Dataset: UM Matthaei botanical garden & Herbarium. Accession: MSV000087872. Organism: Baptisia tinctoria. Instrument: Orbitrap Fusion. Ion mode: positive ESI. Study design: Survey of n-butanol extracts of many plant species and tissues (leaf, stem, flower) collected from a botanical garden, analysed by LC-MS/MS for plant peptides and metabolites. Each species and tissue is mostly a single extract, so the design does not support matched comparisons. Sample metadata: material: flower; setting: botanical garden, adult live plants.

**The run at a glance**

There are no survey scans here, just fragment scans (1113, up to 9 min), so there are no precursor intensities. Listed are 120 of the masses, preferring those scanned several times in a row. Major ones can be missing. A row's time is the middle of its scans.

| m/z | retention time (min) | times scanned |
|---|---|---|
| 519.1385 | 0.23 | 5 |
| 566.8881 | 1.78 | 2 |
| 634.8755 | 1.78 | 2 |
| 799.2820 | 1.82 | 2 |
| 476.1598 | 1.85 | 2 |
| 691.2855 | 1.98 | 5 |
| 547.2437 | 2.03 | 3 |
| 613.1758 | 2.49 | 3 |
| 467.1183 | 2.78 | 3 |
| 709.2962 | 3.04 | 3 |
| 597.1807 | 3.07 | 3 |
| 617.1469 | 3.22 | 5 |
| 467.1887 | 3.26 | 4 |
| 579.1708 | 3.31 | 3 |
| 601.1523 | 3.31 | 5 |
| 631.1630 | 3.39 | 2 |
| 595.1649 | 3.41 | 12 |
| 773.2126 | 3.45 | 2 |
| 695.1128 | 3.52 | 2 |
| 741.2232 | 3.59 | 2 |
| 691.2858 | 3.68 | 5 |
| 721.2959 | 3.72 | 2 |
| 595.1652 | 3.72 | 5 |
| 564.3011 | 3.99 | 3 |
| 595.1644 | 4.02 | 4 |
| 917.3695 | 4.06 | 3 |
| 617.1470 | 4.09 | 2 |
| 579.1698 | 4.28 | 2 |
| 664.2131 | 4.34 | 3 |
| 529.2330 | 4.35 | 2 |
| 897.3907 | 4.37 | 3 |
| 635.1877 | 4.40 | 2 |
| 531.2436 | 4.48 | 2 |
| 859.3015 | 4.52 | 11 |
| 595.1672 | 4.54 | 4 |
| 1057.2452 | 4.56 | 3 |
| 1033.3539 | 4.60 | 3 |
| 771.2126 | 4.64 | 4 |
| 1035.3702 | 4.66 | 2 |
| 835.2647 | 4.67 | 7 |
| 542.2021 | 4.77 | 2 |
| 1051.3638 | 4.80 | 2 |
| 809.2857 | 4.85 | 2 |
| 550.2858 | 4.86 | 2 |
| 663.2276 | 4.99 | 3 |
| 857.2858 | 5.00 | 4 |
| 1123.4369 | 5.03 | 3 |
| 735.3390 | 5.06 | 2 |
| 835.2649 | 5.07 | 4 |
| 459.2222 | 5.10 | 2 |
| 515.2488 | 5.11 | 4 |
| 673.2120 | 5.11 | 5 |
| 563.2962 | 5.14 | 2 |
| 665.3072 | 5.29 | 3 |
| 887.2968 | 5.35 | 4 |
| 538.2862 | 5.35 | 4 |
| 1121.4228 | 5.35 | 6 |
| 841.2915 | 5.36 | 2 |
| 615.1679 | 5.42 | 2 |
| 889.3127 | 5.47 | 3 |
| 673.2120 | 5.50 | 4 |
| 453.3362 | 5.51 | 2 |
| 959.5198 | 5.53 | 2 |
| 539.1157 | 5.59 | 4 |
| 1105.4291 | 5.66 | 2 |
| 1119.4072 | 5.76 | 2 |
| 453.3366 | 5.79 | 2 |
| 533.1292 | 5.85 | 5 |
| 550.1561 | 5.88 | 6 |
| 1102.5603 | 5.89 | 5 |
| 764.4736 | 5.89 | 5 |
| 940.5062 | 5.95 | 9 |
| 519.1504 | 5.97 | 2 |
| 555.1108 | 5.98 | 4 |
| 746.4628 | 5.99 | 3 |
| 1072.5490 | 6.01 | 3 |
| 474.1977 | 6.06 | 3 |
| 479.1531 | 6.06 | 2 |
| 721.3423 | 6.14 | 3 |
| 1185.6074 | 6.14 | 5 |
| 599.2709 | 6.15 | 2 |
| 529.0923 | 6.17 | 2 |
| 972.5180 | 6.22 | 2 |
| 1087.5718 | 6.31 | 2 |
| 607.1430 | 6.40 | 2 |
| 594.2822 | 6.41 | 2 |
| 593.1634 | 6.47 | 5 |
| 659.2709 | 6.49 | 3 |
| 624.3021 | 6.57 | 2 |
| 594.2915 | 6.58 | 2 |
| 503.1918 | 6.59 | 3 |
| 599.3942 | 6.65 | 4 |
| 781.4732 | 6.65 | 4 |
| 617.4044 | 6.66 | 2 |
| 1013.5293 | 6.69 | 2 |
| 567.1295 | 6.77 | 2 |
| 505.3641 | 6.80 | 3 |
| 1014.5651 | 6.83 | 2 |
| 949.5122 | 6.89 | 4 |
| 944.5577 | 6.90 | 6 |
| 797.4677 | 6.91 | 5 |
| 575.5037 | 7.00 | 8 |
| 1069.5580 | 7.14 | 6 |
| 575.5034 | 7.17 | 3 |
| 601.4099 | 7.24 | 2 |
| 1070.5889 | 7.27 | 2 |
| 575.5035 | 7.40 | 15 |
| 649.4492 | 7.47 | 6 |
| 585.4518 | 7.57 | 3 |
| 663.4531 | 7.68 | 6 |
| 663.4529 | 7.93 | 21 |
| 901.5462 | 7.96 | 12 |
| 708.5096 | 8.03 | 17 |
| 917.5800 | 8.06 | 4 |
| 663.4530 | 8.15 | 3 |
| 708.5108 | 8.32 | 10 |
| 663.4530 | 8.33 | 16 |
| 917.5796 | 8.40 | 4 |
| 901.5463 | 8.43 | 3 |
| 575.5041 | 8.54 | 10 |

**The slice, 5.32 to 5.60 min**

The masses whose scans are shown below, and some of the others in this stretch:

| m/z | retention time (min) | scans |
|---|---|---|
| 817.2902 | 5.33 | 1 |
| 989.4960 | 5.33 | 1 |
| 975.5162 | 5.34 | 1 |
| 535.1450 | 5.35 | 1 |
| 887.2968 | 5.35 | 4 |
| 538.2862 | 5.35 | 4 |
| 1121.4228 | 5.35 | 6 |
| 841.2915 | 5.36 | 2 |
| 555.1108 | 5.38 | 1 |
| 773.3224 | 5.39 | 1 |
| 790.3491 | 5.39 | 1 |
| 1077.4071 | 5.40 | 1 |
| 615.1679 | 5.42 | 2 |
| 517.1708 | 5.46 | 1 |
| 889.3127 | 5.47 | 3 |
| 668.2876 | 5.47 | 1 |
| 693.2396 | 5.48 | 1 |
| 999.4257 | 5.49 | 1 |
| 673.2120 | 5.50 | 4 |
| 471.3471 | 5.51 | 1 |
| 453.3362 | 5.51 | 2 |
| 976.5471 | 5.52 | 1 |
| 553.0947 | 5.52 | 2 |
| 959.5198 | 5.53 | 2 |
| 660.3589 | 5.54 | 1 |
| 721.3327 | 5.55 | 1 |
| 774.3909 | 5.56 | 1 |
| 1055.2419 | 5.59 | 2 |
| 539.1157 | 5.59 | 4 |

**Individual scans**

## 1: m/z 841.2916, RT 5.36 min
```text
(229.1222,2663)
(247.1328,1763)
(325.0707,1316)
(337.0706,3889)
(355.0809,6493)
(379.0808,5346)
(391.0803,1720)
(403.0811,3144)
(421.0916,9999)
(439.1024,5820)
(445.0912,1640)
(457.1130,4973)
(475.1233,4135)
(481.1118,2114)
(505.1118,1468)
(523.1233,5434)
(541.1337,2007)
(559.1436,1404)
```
Likely formula C42H48O18 ([M+H]+, ion C42H49O18+). Confidence 0.76.
Peak assignments: 229.1222 = C15H17O2+; 247.1328 = C15H19O3+; 325.0707 = C18H13O6+; 337.0706 = C19H13O6+; 355.0809 = C19H15O7+; 379.0808 = C21H15O7+; 391.0803 = C22H15O7+; 403.0811 = C23H15O7+; 421.0916 = C23H17O8+; 439.1024 = C23H19O9+; 445.0912 = C25H17O8+; 457.1130 = C23H21O10+; 475.1233 = C23H23O11+; 481.1118 = C25H21O10+; 505.1118 = C27H21O10+; 523.1233 = C27H23O11+; 541.1337 = C27H25O12+; 559.1436 = C27H27O13+

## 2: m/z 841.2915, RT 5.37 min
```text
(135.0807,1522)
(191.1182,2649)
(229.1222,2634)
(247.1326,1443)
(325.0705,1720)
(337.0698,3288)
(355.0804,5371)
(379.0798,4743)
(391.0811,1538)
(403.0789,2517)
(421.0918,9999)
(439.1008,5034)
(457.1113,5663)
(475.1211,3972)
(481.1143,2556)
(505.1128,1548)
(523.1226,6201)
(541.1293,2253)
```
Likely formula C42H48O18 ([M+H]+, ion C42H49O18+). Confidence 0.75.
Peak assignments: 135.0807 = C9H11O+; 229.1222 = C15H17O2+; 247.1326 = C15H19O3+; 325.0705 = C18H13O6+; 337.0698 = C19H13O6+; 355.0804 = C19H15O7+; 391.0811 = C22H15O7+; 421.0918 = C23H17O8+; 481.1143 = C25H21O10+; 505.1128 = C27H21O10+; 523.1226 = C27H23O11+

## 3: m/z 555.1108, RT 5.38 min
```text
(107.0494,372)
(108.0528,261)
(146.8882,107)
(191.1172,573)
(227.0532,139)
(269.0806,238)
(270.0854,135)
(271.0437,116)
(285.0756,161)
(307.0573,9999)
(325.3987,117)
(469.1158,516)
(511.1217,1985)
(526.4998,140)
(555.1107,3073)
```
Tentatively Biochanin A 7-(6-malonylglucoside), COc1ccc(-c2coc3cc(OC4OC(COC(=O)CC(=O)O)C(O)C(O)C4O)cc(O)c3c2=O)cc1 or a related isomer (C25H24O13, [M+Na]+). Confidence 0.69.
Structure candidates for C25H24O13 [M+Na]+, most likely first: Biochanin A 7-(6-malonylglucoside), COc1ccc(-c2coc3cc(OC4OC(COC(=O)CC(=O)O)C(O)C(O)C4O)cc(O)c3c2=O)cc1 0.07; COc1ccc(-c2cc(=O)c3c(O)cc(OC4OC(COC(=O)CC(=O)O)C(O)C(O)C4O)cc3o2)cc1 0.07; something else 0.86
Peak assignments: 307.0573 = C16H12NaO5+; 511.1217 = C24H24NaO11+ loss of CO2; 555.1107 = precursor

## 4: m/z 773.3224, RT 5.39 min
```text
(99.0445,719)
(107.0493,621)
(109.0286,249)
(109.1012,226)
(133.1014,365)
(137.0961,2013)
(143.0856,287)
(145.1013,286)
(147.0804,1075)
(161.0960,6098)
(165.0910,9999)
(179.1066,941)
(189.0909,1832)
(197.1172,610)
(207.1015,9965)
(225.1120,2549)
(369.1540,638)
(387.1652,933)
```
Best ion formula, uncertain: C36H53O18+. Confidence 0.79.
Peak assignments: 99.0445 = C5H7O2+; 107.0493 = C7H7O+; 137.0961 = C9H13O+; 147.0804 = C10H11O+; 161.0960 = C11H13O+; 165.0910 = C10H13O2+; 179.1066 = C11H15O2+; 189.0909 = C12H13O2+; 197.1172 = C11H17O3+; 207.1015 = C12H15O3+; 225.1120 = C12H17O4+; 369.1540 = C18H25O8+; 387.1652 = C18H27O9+

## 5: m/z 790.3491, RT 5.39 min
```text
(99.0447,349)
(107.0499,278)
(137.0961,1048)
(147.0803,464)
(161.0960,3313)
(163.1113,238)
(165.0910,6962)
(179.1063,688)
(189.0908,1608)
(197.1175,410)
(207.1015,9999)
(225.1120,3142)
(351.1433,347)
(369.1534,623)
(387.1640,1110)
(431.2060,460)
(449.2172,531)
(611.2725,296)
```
Best ion formula, uncertain: C36H56NO18+. Confidence 0.51.
Peak assignments: 137.0961 = C9H13O+; 147.0803 = C10H11O+; 161.0960 = C11H13O+; 165.0910 = C10H13O2+; 179.1063 = C11H15O2+; 189.0908 = C12H13O2+; 197.1175 = C11H17O3+; 207.1015 = C12H15O3+; 225.1120 = C12H17O4+; 369.1534 = C18H25O8+; 387.1640 = C18H27O9+; 431.2060 = C24H31O7+; 449.2172 = C24H33O8+

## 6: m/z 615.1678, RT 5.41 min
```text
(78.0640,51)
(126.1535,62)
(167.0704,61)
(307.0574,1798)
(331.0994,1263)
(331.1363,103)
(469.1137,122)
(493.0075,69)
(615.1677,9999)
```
Likely formula C28H32O14 ([M+Na]+, ion C28H32NaO14+). Confidence 0.99.
Structure candidates for C28H32O14 [M+Na]+, most likely first: Biochanin A 7-O-rutinoside, COc1ccc(-c2coc3cc(OC4OC(COC5OC(C)C(O)C(O)C5O)C(O)C(O)C4O)cc(O)c3c2=O)cc1 0.08; Fortunellin, COc1ccc(-c2cc(=O)c3c(O)cc(OC4OC(CO)C(O)C(O)C4OC4OC(C)C(O)C(O)C4O)cc3o2)cc1 0.05; something else 0.87
Peak assignments: 307.0574 = C16H12NaO5+; 331.0994 = C12H20NaO9+; 331.1363 = C13H24NaO8+; 469.1137 = C24H21O10+; 615.1677 = precursor

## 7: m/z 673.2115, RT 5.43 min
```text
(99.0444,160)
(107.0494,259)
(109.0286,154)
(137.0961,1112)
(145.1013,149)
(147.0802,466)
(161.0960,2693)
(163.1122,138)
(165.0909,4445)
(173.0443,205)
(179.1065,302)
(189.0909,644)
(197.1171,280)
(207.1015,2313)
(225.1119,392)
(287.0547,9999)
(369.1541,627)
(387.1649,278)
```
Likely formula C33H36O15 ([M+H]+, ion C33H37O15+). Confidence 0.97.
Peak assignments: 137.0961 = C9H13O+; 147.0802 = C10H11O+; 161.0960 = C11H13O+; 165.0909 = C10H13O2+; 189.0909 = C12H13O2+; 207.1015 = C12H15O3+; 287.0547 = C15H11O6+; 369.1541 = C18H25O8+

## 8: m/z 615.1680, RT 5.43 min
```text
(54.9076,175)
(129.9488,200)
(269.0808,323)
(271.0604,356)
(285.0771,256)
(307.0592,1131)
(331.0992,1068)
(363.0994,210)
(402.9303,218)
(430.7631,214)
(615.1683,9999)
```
Composition C28H32NaO14+; not identified further. Confidence 0.97.
Structure candidates for C28H32O14 [M+Na]+, most likely first: Biochanin A 7-O-rutinoside, COc1ccc(-c2coc3cc(OC4OC(COC5OC(C)C(O)C(O)C5O)C(O)C(O)C4O)cc(O)c3c2=O)cc1 0.20; Acacetin-7-O-rutinoside, COc1ccc(-c2cc(=O)c3c(O)cc(OC4OC(COC5OC(C)C(O)C(O)C5O)C(O)C(O)C4O)cc3o2)cc1 0.13; COc1ccc(-c2coc3c(O)c(OC4OC(CO)C(O)C(O)C4OC4OC(C)C(O)C(O)C4O)ccc3c2=O)cc1 0.07; COc1ccc(-c2coc3cc(OC4OC(COC5OC(C)C(O)C(O)C5O)C(O)C(O)C4O)ccc3c2=O)cc1O 0.06; something else 0.54
Peak assignments: 269.0808 = C16H13O4+; 271.0604 = C15H11O5+; 307.0592 = C18H11O5+; 331.0992 = C12H20NaO9+; 615.1683 = precursor

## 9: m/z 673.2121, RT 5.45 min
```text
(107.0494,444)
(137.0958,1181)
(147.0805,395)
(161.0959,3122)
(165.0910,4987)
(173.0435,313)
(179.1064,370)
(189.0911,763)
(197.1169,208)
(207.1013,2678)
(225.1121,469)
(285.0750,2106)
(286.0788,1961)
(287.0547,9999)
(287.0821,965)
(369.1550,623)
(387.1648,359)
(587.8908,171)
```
Likely formula C33H36O15 ([M+H]+, ion C33H37O15+). Confidence 0.96.
Peak assignments: 107.0494 = C7H7O+; 137.0958 = C9H13O+; 161.0959 = C11H13O+; 165.0910 = C10H13O2+; 189.0911 = C12H13O2+; 207.1013 = C12H15O3+; 225.1121 = C12H17O4+; 285.0750 = C16H13O5+; 287.0547 = C15H11O6+; 369.1550 = C18H25O8+

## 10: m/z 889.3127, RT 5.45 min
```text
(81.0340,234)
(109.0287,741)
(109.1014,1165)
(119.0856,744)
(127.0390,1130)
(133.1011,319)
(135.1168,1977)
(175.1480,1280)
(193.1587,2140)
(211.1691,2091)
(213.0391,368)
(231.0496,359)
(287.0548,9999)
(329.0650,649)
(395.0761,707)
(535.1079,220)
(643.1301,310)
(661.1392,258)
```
Best ion formula, uncertain: C43H53O20+. Confidence 0.63.
Peak assignments: 109.0287 = C6H5O2+; 109.1014 = C8H13+; 119.0856 = C9H11+; 127.0390 = C6H7O3+; 135.1168 = C10H15+; 175.1480 = C13H19+; 193.1587 = C13H21O+; 211.1691 = C13H23O2+; 287.0548 = C15H11O6+; 329.0650 = C17H13O7+; 395.0761 = C21H15O8+

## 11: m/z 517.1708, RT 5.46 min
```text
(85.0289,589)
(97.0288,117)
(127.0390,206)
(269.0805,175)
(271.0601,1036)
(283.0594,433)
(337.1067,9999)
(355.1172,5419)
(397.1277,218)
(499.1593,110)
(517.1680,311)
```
Best ion formula, uncertain: C26H29O11+. Confidence 0.86.
Peak assignments: 85.0289 = C4H5O2+; 271.0601 = C15H11O5+; 283.0594 = C16H11O5+; 337.1067 = C20H17O5+; 355.1172 = C20H19O6+; 517.1680 = precursor

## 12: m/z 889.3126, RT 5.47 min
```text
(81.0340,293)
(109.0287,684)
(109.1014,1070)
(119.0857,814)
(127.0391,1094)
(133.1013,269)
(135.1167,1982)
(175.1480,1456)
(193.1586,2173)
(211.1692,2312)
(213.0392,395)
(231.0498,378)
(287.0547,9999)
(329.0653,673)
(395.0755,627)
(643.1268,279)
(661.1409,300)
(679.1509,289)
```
Best ion formula, uncertain: C43H53O20+. Confidence 0.63.
Peak assignments: 109.0287 = C6H5O2+; 109.1014 = C8H13+; 119.0857 = C9H11+; 127.0391 = C6H7O3+; 135.1167 = C10H15+; 175.1480 = C13H19+; 193.1586 = C13H21O+; 211.1692 = C13H23O2+; 287.0547 = C15H11O6+; 329.0653 = C17H13O7+; 395.0755 = C21H15O8+

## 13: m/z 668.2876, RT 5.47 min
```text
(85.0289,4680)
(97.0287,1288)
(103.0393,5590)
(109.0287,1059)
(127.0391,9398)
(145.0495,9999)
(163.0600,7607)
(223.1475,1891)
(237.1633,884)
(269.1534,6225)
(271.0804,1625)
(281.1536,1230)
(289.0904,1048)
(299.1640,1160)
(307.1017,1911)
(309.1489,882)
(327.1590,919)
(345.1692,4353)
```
Best ion formula, uncertain: C30H47NNaO14+. This ion alone may not settle the call. Confidence 0.58.
Peak assignments: 85.0289 = C4H5O2+; 97.0287 = C5H5O2+; 103.0393 = C4H7O3+; 109.0287 = C6H5O2+; 127.0391 = C6H7O3+; 145.0495 = C6H9O4+; 163.0600 = C6H11O5+; 223.1475 = C17H19+; 237.1633 = C18H21+; 269.1534 = C18H21O2+; 271.0804 = C12H15O7+; 281.1536 = C19H21O2+; 299.1640 = C19H23O3+; 307.1017 = C12H19O9+; 309.1489 = C20H21O3+; 327.1590 = C20H23O4+; 345.1692 = C20H25O5+

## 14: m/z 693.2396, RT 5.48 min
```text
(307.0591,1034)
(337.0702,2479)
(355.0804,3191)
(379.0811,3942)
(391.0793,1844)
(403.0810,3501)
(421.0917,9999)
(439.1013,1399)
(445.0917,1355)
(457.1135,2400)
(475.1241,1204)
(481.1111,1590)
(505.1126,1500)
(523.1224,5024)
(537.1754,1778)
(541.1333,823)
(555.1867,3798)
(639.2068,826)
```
Ranked ion formulas (unconfirmed): C34H37N4O12+ 0.09.

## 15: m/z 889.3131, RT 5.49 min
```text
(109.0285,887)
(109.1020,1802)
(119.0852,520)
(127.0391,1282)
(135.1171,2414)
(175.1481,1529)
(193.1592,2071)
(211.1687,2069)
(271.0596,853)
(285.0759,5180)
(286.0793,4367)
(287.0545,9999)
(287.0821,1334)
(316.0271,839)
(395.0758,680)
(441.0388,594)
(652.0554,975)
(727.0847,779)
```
Best ion formula, uncertain: C44H49N4O16+. This ion alone may not settle the call. Confidence 0.75.
Peak assignments: 109.0285 = C6H5O2+; 109.1020 = C8H13+; 119.0852 = C9H11+; 127.0391 = C6H7O3+; 135.1171 = C10H15+; 175.1481 = C13H19+; 193.1592 = C13H21O+; 211.1687 = C13H23O2+; 271.0596 = C15H11O5+; 285.0759 = C16H13O5+; 286.0793 = C11H14N2O7+•; 287.0545 = C15H11O6+; 395.0758 = C21H15O8+

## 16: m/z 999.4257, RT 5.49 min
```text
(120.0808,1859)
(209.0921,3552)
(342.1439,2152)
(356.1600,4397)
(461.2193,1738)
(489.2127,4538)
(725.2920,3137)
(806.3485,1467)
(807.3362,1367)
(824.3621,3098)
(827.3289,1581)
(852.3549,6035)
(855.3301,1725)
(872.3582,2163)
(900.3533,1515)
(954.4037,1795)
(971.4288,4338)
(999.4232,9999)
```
Losses from the precursor: CH3NO to 954.4037. By mass alone: 120.0808 C8H10N+. Possible markers: 120.0808 (phenylalanine immonium).

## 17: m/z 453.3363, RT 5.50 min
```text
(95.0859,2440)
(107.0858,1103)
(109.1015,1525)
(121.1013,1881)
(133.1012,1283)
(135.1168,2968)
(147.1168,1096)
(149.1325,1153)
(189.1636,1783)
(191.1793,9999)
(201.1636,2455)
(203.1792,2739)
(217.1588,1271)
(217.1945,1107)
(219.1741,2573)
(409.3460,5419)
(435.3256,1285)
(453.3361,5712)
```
Level 3: related to the [M+H-H2O]+ ion of Oleanolic acid, CC1(C)CCC2(C(=O)O)CCC3(C)C(=CCC4C5(C)CCC(O)C(C)(C)C5CCC43C)C2C1, with +O -H2 (+13.9793 Da). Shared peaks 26, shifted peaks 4. That gives C30H45O3+. The link is tentative.
Peak assignments: 95.0859 = C7H11+; 107.0858 = C8H11+; 109.1015 = C8H13+; 121.1013 = C9H13+; 133.1012 = C10H13+; 135.1168 = C10H15+; 147.1168 = C11H15+; 149.1325 = C11H17+; 189.1636 = C14H21+; 191.1793 = C14H23+; 201.1636 = C15H21+; 203.1792 = C15H23+; 217.1588 = C15H21O+; 217.1945 = C16H25+; 219.1741 = C15H23O+; 453.3361 = precursor

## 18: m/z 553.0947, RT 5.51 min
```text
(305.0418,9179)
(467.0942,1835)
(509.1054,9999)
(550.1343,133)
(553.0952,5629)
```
Composition C25H22NaO13+; not identified further. Confidence 0.97.
Peak assignments: 305.0418 = C16H10NaO5+; 467.0942 = C22H20NaO10+ loss of C3H2O3; 509.1054 = C24H22NaO11+ loss of CO2; 553.0952 = precursor

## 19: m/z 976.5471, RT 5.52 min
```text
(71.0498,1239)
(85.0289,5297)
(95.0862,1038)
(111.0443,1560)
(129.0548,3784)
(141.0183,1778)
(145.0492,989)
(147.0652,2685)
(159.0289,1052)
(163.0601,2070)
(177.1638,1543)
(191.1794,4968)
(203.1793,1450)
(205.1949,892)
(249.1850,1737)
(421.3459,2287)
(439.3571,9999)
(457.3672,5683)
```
Tentatively CC1OC(OC2C(OC3C(OC4CCC5(C)C(CCC6(C)C5CC=C5C7CC(C)(CO)C(O)C(O)C7(C)CCC56C)C4(C)C)OC(C(=O)O)C(O)C3O)OC(CO)C(O)C2O)C(O)C(O)C1O or a related isomer (C48H78O19, [M+NH4]+). Confidence 0.51.
Peak assignments: 71.0498 = C4H7O+; 85.0289 = C4H5O2+; 95.0862 = C7H11+; 111.0443 = C6H7O2+; 129.0548 = C6H9O3+; 141.0183 = C6H5O4+; 145.0492 = C6H9O4+; 147.0652 = C6H11O4+; 159.0289 = C6H7O5+; 163.0601 = C6H11O5+; 177.1638 = C13H21+; 191.1794 = C14H23+; 203.1793 = C15H23+; 205.1949 = C15H25+; 249.1850 = C16H25O2+; 421.3459 = C30H45O+; 439.3571 = C30H47O2+; 457.3672 = C30H49O3+

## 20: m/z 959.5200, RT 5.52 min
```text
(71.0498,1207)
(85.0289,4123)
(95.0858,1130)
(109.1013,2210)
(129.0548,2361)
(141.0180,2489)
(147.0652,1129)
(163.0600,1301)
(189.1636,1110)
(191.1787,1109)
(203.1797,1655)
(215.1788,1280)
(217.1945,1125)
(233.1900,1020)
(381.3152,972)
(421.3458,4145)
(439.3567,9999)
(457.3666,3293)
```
Elutes with scan 19, and together they fit one molecule, C48H78O19, as [M+NH4]+ there and [M+H]+ here. So this ion is probably C48H79O19+.
Structure candidates for C48H78O19 [M+H]+, most likely first: CC1OC(OC2C(OC3C(OC4CCC5(C)C(CCC6(C)C5CC=C5C7CC(C)(CO)CC(O)C7(C)CCC56C)C4(C)CO)OC(C(=O)O)C(O)C3O)OC(CO)C(O)C2O)C(O)C(O)C1O 0.20; soyasaponin A3, CC1OC(OC2C(OC3C(OC4CCC5(C)C(CCC6(C)C5CC=C5C7CC(C)(C)C(O)C(O)C7(C)CCC56C)C4(C)CO)OC(C(=O)O)C(O)C3O)OC(CO)C(O)C2O)C(O)C(O)C1O 0.10; something else 0.70
Peak assignments: 71.0498 = C4H7O+; 85.0289 = C4H5O2+; 95.0858 = C7H11+; 109.1013 = C8H13+; 129.0548 = C6H9O3+; 141.0180 = C6H5O4+; 147.0652 = C6H11O4+; 163.0600 = C6H11O5+; 189.1636 = C14H21+; 191.1787 = C14H23+; 203.1797 = C15H23+; 215.1788 = C16H23+; 217.1945 = C16H25+; 233.1900 = C16H25O+; 381.3152 = C27H41O+; 421.3458 = C30H45O+; 439.3567 = C30H47O2+; 457.3666 = C30H49O3+

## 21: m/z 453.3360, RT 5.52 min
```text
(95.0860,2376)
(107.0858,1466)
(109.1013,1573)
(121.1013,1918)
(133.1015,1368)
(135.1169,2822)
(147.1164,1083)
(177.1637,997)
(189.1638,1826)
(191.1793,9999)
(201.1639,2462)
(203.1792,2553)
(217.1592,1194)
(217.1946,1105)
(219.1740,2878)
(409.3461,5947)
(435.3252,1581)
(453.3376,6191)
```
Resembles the [M+H-H2O]+ spectrum of Oleanolic acid (CC1(C)CCC2(C(=O)O)CCC3(C)C(=CCC4C5(C)CCC(O)C(C)(C)C5CCC43C)C2C1, m/z 439.3571); the precursor differs by +O -H2. (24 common, 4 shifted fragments) That gives C30H45O3+. The link is tentative.
Peak assignments: 95.0860 = C7H11+; 107.0858 = C8H11+; 109.1013 = C8H13+; 121.1013 = C9H13+; 133.1015 = C10H13+; 135.1169 = C10H15+; 147.1164 = C11H15+; 177.1637 = C13H21+; 189.1638 = C14H21+; 191.1793 = C14H23+; 201.1639 = C15H21+; 203.1792 = C15H23+; 217.1592 = C15H21O+; 217.1946 = C16H25+; 219.1740 = C15H23O+; 453.3376 = precursor

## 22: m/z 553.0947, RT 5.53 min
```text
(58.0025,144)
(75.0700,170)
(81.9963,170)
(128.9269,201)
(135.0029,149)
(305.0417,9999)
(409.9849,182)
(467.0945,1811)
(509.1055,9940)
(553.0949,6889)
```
Composition C25H22NaO13+; not identified further. Confidence 0.97.
Peak assignments: 305.0417 = C16H10NaO5+; 467.0945 = C22H20NaO10+ loss of C3H2O3; 509.1055 = C24H22NaO11+ loss of CO2; 553.0949 = precursor

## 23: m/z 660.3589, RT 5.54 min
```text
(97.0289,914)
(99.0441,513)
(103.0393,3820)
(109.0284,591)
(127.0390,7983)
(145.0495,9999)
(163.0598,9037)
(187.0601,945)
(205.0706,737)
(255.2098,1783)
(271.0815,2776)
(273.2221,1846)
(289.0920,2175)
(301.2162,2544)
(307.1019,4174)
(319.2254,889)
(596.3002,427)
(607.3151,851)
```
Likely formula C32H50O13 ([M+NH4]+, ion C32H54NO13+). Confidence 0.99. Likely class: Prenol lipids.
Peak assignments: 97.0289 = C5H5O2+; 99.0441 = C5H7O2+; 103.0393 = C4H7O3+; 109.0284 = C6H5O2+; 127.0390 = C6H7O3+; 145.0495 = C6H9O4+; 163.0598 = C6H11O5+; 187.0601 = C8H11O5+; 205.0706 = C8H13O6+; 255.2098 = C19H27+; 271.0815 = C12H15O7+; 273.2221 = C19H29O+; 289.0920 = C12H17O8+; 301.2162 = C20H29O2+; 307.1019 = C12H19O9+

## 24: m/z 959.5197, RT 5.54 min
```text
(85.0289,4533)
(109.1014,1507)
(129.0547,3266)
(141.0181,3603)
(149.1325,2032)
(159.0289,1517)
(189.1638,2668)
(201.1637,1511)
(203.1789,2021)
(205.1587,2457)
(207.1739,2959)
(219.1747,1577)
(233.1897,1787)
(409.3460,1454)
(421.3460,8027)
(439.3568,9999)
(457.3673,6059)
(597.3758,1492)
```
Appears at about the same time as scan 19, and together they fit one molecule, C48H78O19, as [M+NH4]+ there and [M+H]+ here. The ion is then C48H79O19+.
Structure candidates for C48H78O19 [M+H]+, most likely first: CC1OC(OC2C(OC3C(OC4CCC5(C)C(CCC6(C)C5CC=C5C7CC(C)(CO)CC(O)C7(C)CCC56C)C4(C)CO)OC(C(=O)O)C(O)C3O)OC(CO)C(O)C2O)C(O)C(O)C1O 0.20; soyasaponin A3, CC1OC(OC2C(OC3C(OC4CCC5(C)C(CCC6(C)C5CC=C5C7CC(C)(C)C(O)C(O)C7(C)CCC56C)C4(C)CO)OC(C(=O)O)C(O)C3O)OC(CO)C(O)C2O)C(O)C(O)C1O 0.10; something else 0.70
Peak assignments: 85.0289 = C4H5O2+; 109.1014 = C8H13+; 129.0547 = C6H9O3+; 141.0181 = C6H5O4+; 149.1325 = C11H17+; 159.0289 = C6H7O5+; 189.1638 = C14H21+; 201.1637 = C15H21+; 203.1789 = C15H23+; 205.1587 = C14H21O+; 207.1739 = C14H23O+; 219.1747 = C15H23O+; 233.1897 = C16H25O+; 409.3460 = C29H45O+; 421.3460 = C30H45O+; 439.3568 = C30H47O2+; 457.3673 = C30H49O3+

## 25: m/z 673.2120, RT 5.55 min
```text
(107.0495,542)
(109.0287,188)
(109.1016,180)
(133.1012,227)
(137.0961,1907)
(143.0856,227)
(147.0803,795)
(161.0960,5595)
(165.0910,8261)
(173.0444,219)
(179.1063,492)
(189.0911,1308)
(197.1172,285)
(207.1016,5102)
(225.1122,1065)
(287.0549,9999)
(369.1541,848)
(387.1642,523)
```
Likely formula C33H36O15 ([M+H]+, ion C33H37O15+). Confidence 0.97.
Peak assignments: 107.0495 = C7H7O+; 137.0961 = C9H13O+; 147.0803 = C10H11O+; 161.0960 = C11H13O+; 165.0910 = C10H13O2+; 179.1063 = C11H15O2+; 189.0911 = C12H13O2+; 207.1016 = C12H15O3+; 225.1122 = C12H17O4+; 287.0549 = C15H11O6+; 369.1541 = C18H25O8+; 387.1642 = C18H27O9+

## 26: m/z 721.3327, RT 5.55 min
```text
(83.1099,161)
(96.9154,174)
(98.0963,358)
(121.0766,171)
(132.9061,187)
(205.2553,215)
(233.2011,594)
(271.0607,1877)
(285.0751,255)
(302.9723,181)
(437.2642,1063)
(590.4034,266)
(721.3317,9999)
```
By mass alone: 98.0963 C6H12N+. Ranked ion formulas (unconfirmed): C39H49N2O11+ 0.27.

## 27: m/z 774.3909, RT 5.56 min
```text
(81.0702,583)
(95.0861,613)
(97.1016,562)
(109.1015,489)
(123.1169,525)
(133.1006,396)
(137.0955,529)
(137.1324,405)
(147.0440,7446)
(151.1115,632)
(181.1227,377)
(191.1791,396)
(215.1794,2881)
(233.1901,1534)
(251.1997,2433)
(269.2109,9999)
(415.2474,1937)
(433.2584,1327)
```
By mass alone: 151.1115 C10H15O+, 123.1169 C9H15+, 97.1016 C7H13+, 81.0702 C6H9+.

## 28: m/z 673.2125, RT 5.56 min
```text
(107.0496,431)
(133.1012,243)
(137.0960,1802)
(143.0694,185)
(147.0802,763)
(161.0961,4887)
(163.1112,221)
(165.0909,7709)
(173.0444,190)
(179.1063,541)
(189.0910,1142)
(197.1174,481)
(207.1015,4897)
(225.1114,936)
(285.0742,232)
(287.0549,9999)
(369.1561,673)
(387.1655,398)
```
Likely formula C33H36O15 ([M+H]+, ion C33H37O15+). Confidence 0.97.
Peak assignments: 107.0496 = C7H7O+; 137.0960 = C9H13O+; 147.0802 = C10H11O+; 161.0961 = C11H13O+; 165.0909 = C10H13O2+; 179.1063 = C11H15O2+; 189.0910 = C12H13O2+; 197.1174 = C11H17O3+; 207.1015 = C12H15O3+; 225.1114 = C12H17O4+; 287.0549 = C15H11O6+

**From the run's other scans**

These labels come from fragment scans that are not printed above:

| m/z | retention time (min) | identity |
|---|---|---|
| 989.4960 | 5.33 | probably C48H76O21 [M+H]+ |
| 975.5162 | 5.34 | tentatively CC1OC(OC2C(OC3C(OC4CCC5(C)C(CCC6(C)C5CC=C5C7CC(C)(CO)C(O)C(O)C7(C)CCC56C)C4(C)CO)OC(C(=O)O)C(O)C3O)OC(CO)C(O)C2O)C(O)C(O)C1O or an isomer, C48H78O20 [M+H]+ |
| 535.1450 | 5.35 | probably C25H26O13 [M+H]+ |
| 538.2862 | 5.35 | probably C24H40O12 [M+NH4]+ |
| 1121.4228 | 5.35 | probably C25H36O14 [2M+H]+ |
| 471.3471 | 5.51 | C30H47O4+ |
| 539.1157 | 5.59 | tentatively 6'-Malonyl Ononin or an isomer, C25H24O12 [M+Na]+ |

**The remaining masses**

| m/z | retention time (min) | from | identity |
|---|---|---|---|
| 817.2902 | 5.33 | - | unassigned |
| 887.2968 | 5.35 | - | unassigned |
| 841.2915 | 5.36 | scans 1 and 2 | probably C42H48O18 [M+H]+ |
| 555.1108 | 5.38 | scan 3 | tentatively Biochanin A 7-(6-malonylglucoside) or an isomer, C25H24O13 [M+Na]+ |
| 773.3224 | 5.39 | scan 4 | tentatively C36H53O18+ |
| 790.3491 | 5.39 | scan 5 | tentatively C36H56NO18+ |
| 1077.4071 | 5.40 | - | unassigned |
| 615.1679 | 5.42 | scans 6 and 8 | probably C28H32O14 [M+Na]+ |
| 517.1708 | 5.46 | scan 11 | tentatively C26H29O11+ |
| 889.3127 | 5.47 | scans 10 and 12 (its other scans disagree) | tentatively C43H53O20+ |
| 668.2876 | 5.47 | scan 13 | tentatively C30H47NNaO14+ |
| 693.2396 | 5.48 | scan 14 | unassigned |
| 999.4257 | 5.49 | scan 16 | unassigned |
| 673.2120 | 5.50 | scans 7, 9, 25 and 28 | probably C33H36O15 [M+H]+ |
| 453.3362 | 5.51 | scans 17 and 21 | C30H45O3+ |
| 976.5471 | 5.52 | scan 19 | tentatively CC1OC(OC2C(OC3C(OC4CCC5(C)C(CCC6(C)C5CC=C5C7CC(C)(CO)C(O)C(O)C7(C)CCC56C)C4(C)C)OC(C(=O)O)C(O)C3O)OC(CO)C(O)C2O)C(O)C(O)C1O or an isomer, C48H78O19 [M+NH4]+ |
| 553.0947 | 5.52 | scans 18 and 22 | C25H22NaO13+ |
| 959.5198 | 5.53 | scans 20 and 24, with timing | probably [M+H]+ of the molecule that gives 976.5471 (C48H78O19) |
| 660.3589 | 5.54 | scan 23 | probably C32H50O13 [M+NH4]+ |
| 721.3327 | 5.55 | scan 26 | unassigned |
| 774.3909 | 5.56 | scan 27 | unassigned |
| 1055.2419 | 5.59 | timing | probably [2M+Na]+ of the molecule that gives 539.1157 (tentatively 6'-Malonyl Ononin or an isomer) |

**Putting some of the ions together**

- At 5.52 min, 2 masses probably come from one molecule, tentatively CC1OC(OC2C(OC3C(OC4CCC5(C)C(CCC6(C)C5CC=C5C7CC(C)(CO)C(O)C(O)C7(C)CCC56C)C4(C)C)OC(C(=O)O)C(O)C3O)OC(CO)C(O)C2O)C(O)C(O)C1O or an isomer (C48H78O19): 976.5471 [M+NH4]+ and 959.5198 [M+H]+.
- At 5.59 min, 2 masses probably come from one molecule, tentatively 6'-Malonyl Ononin or an isomer (C25H24O12): 539.1157 [M+Na]+ and 1055.2419 [2M+Na]+.